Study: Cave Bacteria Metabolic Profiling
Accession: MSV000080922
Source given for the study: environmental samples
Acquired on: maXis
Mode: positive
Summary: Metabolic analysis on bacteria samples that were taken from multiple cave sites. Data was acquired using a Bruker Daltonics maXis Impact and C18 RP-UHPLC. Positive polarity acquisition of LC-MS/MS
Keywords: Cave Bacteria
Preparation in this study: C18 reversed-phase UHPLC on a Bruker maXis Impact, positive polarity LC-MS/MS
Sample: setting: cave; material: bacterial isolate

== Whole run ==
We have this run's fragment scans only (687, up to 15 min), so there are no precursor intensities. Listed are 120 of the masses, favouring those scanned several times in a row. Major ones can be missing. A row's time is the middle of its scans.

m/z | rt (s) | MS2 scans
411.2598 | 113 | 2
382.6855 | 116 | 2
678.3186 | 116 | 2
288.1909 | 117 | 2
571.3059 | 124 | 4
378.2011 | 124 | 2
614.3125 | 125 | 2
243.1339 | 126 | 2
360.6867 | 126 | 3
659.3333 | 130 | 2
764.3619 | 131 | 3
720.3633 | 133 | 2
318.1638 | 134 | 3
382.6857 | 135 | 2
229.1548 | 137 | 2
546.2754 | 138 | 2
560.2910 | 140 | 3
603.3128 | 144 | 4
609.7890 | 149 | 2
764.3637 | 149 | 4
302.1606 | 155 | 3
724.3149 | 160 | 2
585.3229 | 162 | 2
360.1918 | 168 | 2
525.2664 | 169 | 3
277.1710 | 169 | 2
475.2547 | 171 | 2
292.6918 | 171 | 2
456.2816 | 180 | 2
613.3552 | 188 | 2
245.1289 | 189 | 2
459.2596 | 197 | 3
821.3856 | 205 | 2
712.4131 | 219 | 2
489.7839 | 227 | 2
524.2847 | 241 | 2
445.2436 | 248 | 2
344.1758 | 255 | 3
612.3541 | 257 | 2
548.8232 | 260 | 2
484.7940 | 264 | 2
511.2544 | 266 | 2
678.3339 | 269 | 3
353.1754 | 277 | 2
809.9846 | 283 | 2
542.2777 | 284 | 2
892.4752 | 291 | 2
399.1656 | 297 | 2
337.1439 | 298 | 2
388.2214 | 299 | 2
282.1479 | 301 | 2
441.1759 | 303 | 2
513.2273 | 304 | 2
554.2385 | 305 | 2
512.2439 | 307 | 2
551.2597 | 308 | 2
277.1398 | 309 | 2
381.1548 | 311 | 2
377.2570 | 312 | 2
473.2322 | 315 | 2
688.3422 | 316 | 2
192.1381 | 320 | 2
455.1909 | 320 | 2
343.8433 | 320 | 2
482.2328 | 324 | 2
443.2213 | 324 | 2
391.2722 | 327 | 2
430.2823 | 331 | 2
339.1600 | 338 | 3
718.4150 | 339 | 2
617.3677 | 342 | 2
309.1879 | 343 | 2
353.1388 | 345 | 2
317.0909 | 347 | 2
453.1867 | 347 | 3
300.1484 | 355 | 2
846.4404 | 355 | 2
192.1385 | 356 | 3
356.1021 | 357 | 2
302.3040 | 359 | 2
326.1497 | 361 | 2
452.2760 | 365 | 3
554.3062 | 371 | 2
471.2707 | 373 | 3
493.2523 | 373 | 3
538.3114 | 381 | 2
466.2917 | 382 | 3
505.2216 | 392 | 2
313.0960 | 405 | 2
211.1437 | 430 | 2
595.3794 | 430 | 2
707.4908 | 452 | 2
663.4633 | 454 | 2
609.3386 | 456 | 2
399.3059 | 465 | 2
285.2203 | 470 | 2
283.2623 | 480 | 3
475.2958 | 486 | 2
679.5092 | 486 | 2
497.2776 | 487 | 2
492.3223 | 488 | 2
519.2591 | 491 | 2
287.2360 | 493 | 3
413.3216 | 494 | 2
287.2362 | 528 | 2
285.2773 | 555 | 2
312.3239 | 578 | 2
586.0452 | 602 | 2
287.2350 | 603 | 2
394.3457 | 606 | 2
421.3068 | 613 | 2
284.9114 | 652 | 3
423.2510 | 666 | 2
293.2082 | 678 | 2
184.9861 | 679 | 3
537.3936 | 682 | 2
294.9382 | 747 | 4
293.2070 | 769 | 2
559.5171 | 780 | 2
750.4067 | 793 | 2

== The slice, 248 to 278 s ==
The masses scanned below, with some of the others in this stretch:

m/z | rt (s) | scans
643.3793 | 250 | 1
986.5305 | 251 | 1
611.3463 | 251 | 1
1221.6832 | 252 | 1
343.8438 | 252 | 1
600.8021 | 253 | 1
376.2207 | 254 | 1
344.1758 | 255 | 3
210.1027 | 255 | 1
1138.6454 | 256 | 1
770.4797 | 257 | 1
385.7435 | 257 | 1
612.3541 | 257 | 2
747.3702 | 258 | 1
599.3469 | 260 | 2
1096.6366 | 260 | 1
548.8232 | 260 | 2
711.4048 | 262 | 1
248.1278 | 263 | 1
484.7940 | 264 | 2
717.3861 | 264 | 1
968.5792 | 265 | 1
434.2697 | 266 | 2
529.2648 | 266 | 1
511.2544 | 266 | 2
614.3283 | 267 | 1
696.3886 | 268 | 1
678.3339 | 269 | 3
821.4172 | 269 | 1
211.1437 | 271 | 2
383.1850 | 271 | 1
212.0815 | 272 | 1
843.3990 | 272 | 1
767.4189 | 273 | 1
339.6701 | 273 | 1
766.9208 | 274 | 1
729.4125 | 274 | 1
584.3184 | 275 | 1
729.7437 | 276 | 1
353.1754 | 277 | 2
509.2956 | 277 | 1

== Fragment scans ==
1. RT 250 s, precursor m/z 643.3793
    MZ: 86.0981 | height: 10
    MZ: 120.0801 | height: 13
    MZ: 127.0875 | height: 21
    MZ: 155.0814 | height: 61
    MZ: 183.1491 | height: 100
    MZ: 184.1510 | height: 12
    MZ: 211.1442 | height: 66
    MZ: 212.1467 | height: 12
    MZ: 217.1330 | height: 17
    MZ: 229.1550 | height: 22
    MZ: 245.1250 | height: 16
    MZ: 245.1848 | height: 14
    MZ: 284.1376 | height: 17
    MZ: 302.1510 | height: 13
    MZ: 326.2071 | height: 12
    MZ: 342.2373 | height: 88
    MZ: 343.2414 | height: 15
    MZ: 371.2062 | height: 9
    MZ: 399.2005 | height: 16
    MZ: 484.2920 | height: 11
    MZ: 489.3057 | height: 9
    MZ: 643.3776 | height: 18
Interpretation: Ion C33H51N6O7+, likely [M+H]+ of C33H50N6O7; structure open. (p = 0.82).
Chance of each structure for C33H50N6O7 [M+H]+:
- CCC(C)C(NC(=O)C(NC(=O)C1CCCN1C(=O)C(Cc1ccccc1)NC(=O)C1CCCN1C(=O)CN)C(C)CC)C(=O)O 0.09
- CCC(C)C(NC(=O)C1CCCN1C(=O)C(Cc1ccccc1)NC(=O)C1CCCN1C(=O)CN)C(=O)NC(CC(C)C)C(=O)O 0.03
- none of these 0.88
Annotated peaks:
- 86.0981 C5H12N+
- 120.0801 C8H10N+
- 127.0875 C6H11N2O+
- 155.0814 C7H11N2O2+
- 183.1491 C10H19N2O+
- 211.1442 C11H19N2O2+
- 217.1330 C13H17N2O+
- 229.1550 C11H21N2O3+
- 245.1250 C9H17N4O4+
- 245.1848 C12H25N2O3+
- 643.3776 precursor

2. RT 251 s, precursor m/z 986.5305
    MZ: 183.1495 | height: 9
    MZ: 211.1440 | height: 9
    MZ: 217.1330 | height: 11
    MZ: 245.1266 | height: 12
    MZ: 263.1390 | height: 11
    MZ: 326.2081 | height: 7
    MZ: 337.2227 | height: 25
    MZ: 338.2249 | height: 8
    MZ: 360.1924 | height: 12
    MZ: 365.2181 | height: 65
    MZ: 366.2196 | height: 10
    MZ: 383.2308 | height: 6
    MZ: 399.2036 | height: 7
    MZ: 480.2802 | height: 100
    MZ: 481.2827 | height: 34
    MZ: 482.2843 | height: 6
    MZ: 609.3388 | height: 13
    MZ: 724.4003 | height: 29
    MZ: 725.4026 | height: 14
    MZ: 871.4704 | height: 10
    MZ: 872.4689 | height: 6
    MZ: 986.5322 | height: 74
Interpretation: Tentatively CCC(C)C(NC(=O)C1CCCN1C(=O)CNC(=O)C1CCCN1C(=O)C(Cc1ccccc1)NC(=O)C1CCCN1C(=O)C(Cc1ccc(O)cc1)NC(=O)C(N)C(C)C)C(=O)N1CCCC1C(=O)O or a related isomer (C51H71N9O11, [M+H]+). (p = 0.53).
Annotated peaks:
- 183.1495 C10H19N2O+
- 217.1330 C13H17N2O+
- 986.5322 precursor

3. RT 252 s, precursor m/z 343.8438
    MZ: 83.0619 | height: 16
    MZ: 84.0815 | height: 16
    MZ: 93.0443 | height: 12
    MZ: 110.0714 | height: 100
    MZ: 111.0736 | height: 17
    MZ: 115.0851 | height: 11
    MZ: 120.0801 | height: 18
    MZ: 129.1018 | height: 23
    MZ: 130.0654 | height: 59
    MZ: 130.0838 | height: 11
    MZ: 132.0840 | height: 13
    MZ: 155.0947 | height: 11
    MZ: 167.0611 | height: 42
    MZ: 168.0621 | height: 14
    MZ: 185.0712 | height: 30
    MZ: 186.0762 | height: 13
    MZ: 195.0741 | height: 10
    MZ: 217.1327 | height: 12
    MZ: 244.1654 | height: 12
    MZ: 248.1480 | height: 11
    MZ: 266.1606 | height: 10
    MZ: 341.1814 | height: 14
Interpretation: Low-mass fragments fit 115.0851 C5H11N2O+, 84.0815 C5H10N+, 83.0619 C4H7N2+. Formula: undetermined. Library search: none.

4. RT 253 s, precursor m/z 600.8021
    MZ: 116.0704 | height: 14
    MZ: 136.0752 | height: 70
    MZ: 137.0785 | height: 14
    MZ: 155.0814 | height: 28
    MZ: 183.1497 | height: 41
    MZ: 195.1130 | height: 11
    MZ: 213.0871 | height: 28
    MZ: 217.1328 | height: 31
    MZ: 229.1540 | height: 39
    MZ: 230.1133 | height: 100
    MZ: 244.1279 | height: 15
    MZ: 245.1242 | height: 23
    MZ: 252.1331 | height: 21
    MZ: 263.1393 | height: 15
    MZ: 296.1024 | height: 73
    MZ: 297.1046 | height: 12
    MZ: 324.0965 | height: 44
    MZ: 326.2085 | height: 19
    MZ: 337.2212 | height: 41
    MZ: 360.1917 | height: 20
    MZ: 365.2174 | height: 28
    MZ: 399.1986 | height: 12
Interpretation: Low-mass fragments fit 116.0704 C5H10NO2+. Formula: undetermined. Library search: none.

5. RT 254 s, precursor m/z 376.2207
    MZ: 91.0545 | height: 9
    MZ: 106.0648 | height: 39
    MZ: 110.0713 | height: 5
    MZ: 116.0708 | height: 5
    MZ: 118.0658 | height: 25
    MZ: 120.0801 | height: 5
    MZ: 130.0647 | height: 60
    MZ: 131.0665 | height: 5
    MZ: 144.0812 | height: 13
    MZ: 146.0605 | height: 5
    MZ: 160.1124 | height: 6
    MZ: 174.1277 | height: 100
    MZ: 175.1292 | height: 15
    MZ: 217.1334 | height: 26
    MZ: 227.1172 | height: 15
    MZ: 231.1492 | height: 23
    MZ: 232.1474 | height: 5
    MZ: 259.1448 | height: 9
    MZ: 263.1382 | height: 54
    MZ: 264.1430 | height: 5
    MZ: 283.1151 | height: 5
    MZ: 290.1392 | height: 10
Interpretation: Ion formula probably C20H30N3O4+. This scan alone may not settle the call. (p = 0.86).
Annotated peaks:
- 91.0545 C7H7+
- 106.0648 C7H8N+
- 110.0713 C5H8N3+
- 116.0708 C5H10NO2+
- 118.0658 C8H8N+
- 120.0801 C8H10N+
- 130.0647 C9H8N+
- 144.0812 C10H10N+
- 146.0605 C9H8NO+
- 160.1124 C11H14N+
- 174.1277 C12H16N+
- 217.1334 C13H17N2O+
- 227.1172 C14H15N2O+
- 231.1492 C14H19N2O+
- 259.1448 C15H19N2O2+
- 263.1382 C14H19N2O3+
- 290.1392 C16H20NO4+ loss of C4H10N2

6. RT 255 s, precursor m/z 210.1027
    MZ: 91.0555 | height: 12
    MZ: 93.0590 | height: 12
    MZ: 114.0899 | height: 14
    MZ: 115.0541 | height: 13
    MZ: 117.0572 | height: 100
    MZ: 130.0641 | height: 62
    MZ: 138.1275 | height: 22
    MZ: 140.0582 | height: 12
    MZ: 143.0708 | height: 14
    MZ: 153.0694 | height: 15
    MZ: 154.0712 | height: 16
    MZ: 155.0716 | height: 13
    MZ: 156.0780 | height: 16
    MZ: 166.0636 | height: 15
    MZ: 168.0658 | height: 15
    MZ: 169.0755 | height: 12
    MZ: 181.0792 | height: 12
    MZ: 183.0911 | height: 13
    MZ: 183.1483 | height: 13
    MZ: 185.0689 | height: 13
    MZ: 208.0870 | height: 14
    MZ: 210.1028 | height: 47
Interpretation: Losses from the precursor: HCN to 183.0911. Formula candidates: C13H12N3+, score 0.74. If right, neutral C13H11N3, [M+H]+. Under C13H12N3+: peaks explained: 183.0911 C12H11N2+, 169.0755 C11H9N2+, 166.0636 C12H8N+, 153.0694 C12H9+, 130.0641 C9H8N+, 115.0541 C9H7+, 91.0555 C7H7+. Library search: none.

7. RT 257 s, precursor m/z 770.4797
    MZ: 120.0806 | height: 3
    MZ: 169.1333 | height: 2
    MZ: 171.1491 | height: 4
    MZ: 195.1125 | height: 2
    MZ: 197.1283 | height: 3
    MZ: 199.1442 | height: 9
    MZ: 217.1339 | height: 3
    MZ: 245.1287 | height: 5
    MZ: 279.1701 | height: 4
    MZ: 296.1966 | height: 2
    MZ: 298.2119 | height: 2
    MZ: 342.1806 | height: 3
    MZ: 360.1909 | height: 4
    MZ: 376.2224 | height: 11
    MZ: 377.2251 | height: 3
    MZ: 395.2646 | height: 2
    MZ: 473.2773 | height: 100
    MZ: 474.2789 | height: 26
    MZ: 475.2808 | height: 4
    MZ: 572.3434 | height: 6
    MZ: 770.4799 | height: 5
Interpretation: Ion C40H64N7O8+, likely [M+H]+ of C40H63N7O8; structure open. This scan alone may not settle the call. (p = 0.81).
Chance of each structure for C40H63N7O8 [M+H]+:
- CC(C)CC(NC(=O)C(Cc1ccccc1)NC(=O)C1CCCN1C(=O)C1CCCN1C(=O)C(NC(=O)C(NC(=O)C(N)C(C)C)C(C)C)C(C)C)C(=O)O (in silico) 0.13
- none of these 0.87
Annotated peaks:
- 199.1442 C10H19N2O2+
- 245.1287 C14H17N2O2+
- 279.1701 C15H23N2O3+
- 770.4799 precursor

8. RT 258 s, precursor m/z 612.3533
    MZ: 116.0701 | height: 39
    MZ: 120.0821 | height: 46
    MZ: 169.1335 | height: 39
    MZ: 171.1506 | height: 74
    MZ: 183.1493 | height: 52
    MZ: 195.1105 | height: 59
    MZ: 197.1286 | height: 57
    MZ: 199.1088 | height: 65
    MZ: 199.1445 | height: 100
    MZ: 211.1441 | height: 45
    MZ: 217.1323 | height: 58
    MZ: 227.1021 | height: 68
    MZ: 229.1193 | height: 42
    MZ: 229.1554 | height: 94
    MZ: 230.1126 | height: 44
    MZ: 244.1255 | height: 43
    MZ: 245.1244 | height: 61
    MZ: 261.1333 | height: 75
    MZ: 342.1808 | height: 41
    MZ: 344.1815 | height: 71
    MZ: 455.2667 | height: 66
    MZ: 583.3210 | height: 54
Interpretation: Low-mass fragments fit 116.0701 C5H10NO2+. Formula: undetermined. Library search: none.

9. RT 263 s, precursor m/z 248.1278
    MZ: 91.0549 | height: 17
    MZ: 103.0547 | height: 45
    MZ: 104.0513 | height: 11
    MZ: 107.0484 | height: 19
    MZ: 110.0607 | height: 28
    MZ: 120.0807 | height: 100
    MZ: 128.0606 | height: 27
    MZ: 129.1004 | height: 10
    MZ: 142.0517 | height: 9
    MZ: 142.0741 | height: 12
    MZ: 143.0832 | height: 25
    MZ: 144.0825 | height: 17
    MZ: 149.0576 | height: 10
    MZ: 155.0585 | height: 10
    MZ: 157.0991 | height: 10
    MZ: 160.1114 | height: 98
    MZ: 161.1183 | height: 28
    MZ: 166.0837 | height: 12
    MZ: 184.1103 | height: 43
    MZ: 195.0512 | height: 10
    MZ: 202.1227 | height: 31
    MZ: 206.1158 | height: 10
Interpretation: Ion C14H18NO3+, likely [M+H]+ of C14H17NO3; structure open. (p = 0.97).
Chance of each structure for C14H17NO3 [M+H]+:
- 2-(4-oxopent-2-en-2-ylamino)-3-phenylpropanoic acid, CC(=O)C=C(C)NC(Cc1ccccc1)C(=O)O 0.15
- none of these 0.85
Annotated peaks:
- 91.0549 C7H7+
- 103.0547 C8H7+
- 104.0513 C7H6N+
- 107.0484 C7H7O+
- 110.0607 C6H8NO+
- 120.0807 C8H10N+
- 142.0517 C6H8NO3+
- 144.0825 C10H10N+
- 160.1114 C11H14N+ loss of C3H4O3
- 202.1227 C13H16NO+ loss of CH2O2
- 206.1158 C12H16NO2+ loss of C2H2O

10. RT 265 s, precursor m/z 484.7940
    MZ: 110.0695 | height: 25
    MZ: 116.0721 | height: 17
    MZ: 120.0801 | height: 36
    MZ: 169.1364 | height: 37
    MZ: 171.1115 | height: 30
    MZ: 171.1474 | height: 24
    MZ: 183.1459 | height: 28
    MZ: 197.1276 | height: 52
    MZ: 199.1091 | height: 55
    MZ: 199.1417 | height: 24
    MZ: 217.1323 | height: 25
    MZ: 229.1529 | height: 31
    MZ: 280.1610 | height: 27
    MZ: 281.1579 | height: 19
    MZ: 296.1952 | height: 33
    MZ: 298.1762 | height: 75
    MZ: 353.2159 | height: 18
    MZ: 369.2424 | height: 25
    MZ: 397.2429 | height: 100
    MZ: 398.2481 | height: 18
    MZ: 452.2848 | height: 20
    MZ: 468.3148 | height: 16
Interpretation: Low-mass fragments fit 116.0721 C5H10NO2+. Formula: undetermined. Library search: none.

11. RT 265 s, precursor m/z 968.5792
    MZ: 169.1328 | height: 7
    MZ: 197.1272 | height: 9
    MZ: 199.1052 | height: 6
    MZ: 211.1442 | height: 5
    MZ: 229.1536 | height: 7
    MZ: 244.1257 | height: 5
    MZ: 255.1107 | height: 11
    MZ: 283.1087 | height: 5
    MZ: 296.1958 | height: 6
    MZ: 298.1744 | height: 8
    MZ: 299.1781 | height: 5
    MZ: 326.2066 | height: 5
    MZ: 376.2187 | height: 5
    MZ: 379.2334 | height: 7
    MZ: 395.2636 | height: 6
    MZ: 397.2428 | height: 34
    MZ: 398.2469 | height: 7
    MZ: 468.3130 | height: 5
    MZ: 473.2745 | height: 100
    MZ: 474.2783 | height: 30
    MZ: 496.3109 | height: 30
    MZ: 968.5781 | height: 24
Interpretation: Ion C49H78N9O11+, likely [M+H]+ of C49H77N9O11; structure open. (p = 0.89).
Chance of each structure for C49H77N9O11 [M+H]+:
- CC(C)CC(NC(=O)C(Cc1ccccc1)NC(=O)C1CCCN1C(=O)C1CCCN1C(=O)C(NC(=O)C(NC(=O)C(NC(=O)C1CCCN1C(=O)C(N)C(C)O)C(C)C)C(C)C)C(C)C)C(=O)O 0.38
- none of these 0.62
Annotated peaks:
- 169.1328 C9H17N2O+
- 211.1442 C11H19N2O2+
- 968.5781 precursor

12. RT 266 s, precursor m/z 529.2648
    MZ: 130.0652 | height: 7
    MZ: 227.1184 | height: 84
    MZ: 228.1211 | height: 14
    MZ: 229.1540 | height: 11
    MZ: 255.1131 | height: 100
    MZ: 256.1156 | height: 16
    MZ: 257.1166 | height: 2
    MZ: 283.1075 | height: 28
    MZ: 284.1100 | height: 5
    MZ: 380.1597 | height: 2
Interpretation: The ion is C27H37N4O7+. This ion alone may not settle the call. (p = 0.93).
Annotated peaks:
- 130.0652 C9H8N+
- 227.1184 C14H15N2O+
- 229.1540 C11H21N2O3+
- 255.1131 C15H15N2O2+
- 283.1075 C16H15N2O3+

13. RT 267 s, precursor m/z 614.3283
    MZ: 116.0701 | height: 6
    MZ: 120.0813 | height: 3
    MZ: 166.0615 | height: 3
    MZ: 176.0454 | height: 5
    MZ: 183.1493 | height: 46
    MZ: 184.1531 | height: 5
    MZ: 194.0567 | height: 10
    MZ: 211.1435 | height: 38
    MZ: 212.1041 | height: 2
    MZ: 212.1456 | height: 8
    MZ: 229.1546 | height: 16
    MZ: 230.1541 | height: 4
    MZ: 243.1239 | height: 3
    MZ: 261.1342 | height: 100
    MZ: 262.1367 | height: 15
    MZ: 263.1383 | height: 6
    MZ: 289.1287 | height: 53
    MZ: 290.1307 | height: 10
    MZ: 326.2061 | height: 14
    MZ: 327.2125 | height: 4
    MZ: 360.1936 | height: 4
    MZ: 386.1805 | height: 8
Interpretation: Ion formula probably C30H44N7O7+. (p = 0.57).
Annotated peaks:
- 116.0701 C5H10NO2+
- 176.0454 C8H6N3O2+
- 183.1493 C10H19N2O+
- 194.0567 C8H8N3O3+
- 211.1435 C11H19N2O2+
- 229.1546 C11H21N2O3+

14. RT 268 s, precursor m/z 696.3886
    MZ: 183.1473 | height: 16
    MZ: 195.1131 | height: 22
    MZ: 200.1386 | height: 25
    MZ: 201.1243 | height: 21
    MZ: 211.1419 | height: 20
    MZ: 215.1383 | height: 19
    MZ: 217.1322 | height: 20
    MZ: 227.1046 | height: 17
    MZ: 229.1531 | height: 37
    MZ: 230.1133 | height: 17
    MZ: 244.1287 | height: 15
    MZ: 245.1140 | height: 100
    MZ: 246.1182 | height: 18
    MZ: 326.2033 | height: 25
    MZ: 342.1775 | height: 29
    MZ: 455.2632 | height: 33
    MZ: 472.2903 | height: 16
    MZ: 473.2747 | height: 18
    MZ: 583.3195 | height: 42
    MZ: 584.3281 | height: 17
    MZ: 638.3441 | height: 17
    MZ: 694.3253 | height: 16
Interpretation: Formula: undetermined. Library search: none.

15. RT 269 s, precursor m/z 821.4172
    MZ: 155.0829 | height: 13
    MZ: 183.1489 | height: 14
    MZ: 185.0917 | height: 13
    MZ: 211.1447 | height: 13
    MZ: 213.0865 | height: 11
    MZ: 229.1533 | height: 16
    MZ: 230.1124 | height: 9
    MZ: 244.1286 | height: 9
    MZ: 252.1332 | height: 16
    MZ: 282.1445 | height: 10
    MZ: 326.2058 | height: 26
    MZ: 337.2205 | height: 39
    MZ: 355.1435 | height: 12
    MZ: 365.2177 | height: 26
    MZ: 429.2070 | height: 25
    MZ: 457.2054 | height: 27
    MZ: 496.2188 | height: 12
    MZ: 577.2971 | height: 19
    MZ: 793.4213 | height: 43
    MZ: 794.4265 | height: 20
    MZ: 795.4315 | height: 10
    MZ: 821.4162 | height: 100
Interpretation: Ion C41H57N8O10+, likely [M+H]+ of C41H56N8O10; structure open. (p = 0.78).
Annotated peaks:
- 155.0829 C7H11N2O2+
- 183.1489 C10H19N2O+
- 211.1447 C11H19N2O2+
- 793.4213 C40H57N8O9+ loss of CO
- 821.4162 precursor

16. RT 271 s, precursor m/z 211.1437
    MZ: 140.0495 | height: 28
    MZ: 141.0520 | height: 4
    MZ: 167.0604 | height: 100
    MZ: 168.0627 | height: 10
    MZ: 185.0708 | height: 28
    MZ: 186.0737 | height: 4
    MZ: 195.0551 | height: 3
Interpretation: The ion is C11H19N2O2+. Some main peaks are unassigned, so the spectrum may be mixed.

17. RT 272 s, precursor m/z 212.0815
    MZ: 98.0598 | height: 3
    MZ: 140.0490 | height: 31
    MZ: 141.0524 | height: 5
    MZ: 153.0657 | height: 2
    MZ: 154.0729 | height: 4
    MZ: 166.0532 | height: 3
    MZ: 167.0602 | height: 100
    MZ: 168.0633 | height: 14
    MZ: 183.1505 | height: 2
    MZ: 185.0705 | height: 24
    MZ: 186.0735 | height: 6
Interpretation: Ion C12H10N3O+, likely [M+H]+ of C12H9N3O; structure open. (p = 1.00).
Chance of each structure for C12H9N3O [M+H]+:
- 9H-Pyrido[3,4-b]indole-1-carboxamide, NC(=O)c1nccc2c1[nH]c1ccccc12 0.45
- 9H-pyrido[3,4-b]indole-3-carboxamide, NC(=O)c1cc2c(cn1)[nH]c1ccccc12 0.14
- 1H-indeno[1,2-b]pyrazine-2-carboxamide, NC(=O)c1cnc2c3ccccc3cc-2[nH]1 0.04
- none of these 0.37
Annotated peaks:
- 140.0490 C10H6N+ loss of C2H4N2O
- 167.0602 C11H7N2+ loss of CH3NO
- 185.0705 C11H9N2O+ loss of HCN

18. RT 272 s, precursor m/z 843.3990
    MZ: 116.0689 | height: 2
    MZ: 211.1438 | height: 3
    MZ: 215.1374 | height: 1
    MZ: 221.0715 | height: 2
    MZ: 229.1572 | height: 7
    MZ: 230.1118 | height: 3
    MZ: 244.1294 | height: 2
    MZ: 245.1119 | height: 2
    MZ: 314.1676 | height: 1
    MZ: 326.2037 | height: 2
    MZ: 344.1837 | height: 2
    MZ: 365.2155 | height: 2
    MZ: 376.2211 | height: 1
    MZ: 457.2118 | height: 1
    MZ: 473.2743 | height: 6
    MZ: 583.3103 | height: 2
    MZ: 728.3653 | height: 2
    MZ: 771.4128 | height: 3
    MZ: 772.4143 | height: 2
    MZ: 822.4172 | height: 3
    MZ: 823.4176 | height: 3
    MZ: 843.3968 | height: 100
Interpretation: Appears at about the same time as scan 15, and the two masses fit one molecule, C41H56N8O10, as [M+H]+ there and [M+Na]+ here. That would make the ion C41H56N8NaO10+.

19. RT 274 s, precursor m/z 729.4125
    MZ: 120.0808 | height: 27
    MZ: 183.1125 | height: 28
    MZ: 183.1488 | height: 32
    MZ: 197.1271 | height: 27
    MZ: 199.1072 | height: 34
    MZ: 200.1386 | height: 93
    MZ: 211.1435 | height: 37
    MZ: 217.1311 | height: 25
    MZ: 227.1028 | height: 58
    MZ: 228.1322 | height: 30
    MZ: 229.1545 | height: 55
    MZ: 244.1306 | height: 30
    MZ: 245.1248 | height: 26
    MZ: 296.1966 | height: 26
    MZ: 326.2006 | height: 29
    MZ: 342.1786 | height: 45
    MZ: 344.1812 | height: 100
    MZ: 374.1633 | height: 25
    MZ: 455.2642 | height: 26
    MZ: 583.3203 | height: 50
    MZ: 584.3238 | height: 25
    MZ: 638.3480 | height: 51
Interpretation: Losses from the precursor: C3H9NO2 to 638.3480. Formula: undetermined. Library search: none.

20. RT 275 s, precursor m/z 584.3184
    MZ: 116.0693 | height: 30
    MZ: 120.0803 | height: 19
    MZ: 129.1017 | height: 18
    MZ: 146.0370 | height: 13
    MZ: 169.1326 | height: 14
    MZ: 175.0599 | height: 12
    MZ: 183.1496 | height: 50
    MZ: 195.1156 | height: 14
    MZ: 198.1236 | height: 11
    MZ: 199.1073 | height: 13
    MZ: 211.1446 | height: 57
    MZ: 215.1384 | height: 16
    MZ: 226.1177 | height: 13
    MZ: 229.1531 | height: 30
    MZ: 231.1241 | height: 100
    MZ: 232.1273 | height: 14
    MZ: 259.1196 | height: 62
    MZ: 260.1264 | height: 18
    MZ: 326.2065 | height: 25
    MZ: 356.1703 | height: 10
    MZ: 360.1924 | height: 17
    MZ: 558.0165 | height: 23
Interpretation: Low-mass fragments fit 116.0693 C5H10NO2+. Formula: undetermined. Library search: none.

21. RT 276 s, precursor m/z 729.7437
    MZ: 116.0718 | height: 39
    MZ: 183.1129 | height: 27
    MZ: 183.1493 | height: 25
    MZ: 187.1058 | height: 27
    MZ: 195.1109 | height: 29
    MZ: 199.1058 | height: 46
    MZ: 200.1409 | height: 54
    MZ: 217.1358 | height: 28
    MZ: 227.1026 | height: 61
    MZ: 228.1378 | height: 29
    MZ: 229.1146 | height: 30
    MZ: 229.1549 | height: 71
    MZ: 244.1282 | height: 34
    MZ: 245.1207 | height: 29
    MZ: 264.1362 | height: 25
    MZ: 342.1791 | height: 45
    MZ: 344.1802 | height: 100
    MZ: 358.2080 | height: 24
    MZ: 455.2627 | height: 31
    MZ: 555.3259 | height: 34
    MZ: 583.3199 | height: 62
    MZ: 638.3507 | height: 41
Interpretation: Low-mass fragments fit 116.0718 C5H10NO2+. Formula: undetermined. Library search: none.

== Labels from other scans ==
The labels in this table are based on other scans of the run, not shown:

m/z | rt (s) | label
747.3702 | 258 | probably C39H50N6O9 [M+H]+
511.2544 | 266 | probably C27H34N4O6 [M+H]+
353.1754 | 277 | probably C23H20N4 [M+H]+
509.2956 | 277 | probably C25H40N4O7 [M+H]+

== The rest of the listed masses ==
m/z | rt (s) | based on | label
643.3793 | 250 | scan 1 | probably C33H50N6O7 [M+H]+
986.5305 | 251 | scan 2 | tentatively CCC(C)C(NC(=O)C1CCCN1C(=O)CNC(=O)C1CCCN1C(=O)C(Cc1ccccc1)NC(=O)C1CCCN1C(=O)C(Cc1ccc(O)cc1)NC(=O)C(N)C(C)C)C(=O)N1CCCC1C(=O)O or an isomer, C51H71N9O11 [M+H]+
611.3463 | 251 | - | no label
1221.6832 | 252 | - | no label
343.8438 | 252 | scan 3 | no label
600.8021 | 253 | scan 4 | no label
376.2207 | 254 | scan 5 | tentatively C20H30N3O4+
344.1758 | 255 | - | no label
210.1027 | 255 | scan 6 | no label
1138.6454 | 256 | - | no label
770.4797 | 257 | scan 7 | probably C40H63N7O8 [M+H]+
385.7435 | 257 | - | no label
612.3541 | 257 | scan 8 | no label
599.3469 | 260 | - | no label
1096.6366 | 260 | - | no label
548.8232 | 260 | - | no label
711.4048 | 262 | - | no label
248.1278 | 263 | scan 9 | probably C14H17NO3 [M+H]+
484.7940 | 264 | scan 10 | no label
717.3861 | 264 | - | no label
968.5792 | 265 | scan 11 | probably C49H77N9O11 [M+H]+
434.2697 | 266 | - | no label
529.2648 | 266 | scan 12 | probably C27H37N4O7+
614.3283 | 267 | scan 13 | tentatively C30H44N7O7+
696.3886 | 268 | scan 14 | no label
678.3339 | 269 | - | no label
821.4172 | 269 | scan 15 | probably C41H56N8O10 [M+H]+
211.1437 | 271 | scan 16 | probably C11H19N2O2+ (the spectrum may be mixed)
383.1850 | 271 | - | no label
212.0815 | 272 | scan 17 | probably C12H9N3O [M+H]+
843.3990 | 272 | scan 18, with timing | probably [M+Na]+ of the molecule that gives 821.4172 (C41H56N8O10)
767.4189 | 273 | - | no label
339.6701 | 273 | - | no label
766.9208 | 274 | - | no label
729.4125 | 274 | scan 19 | no label
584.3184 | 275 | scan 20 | no label
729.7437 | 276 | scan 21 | no label

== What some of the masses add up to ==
- At 269 s, 2 masses probably come from one molecule, C41H56N8O10: 821.4172 [M+H]+ and 843.3990 [M+Na]+.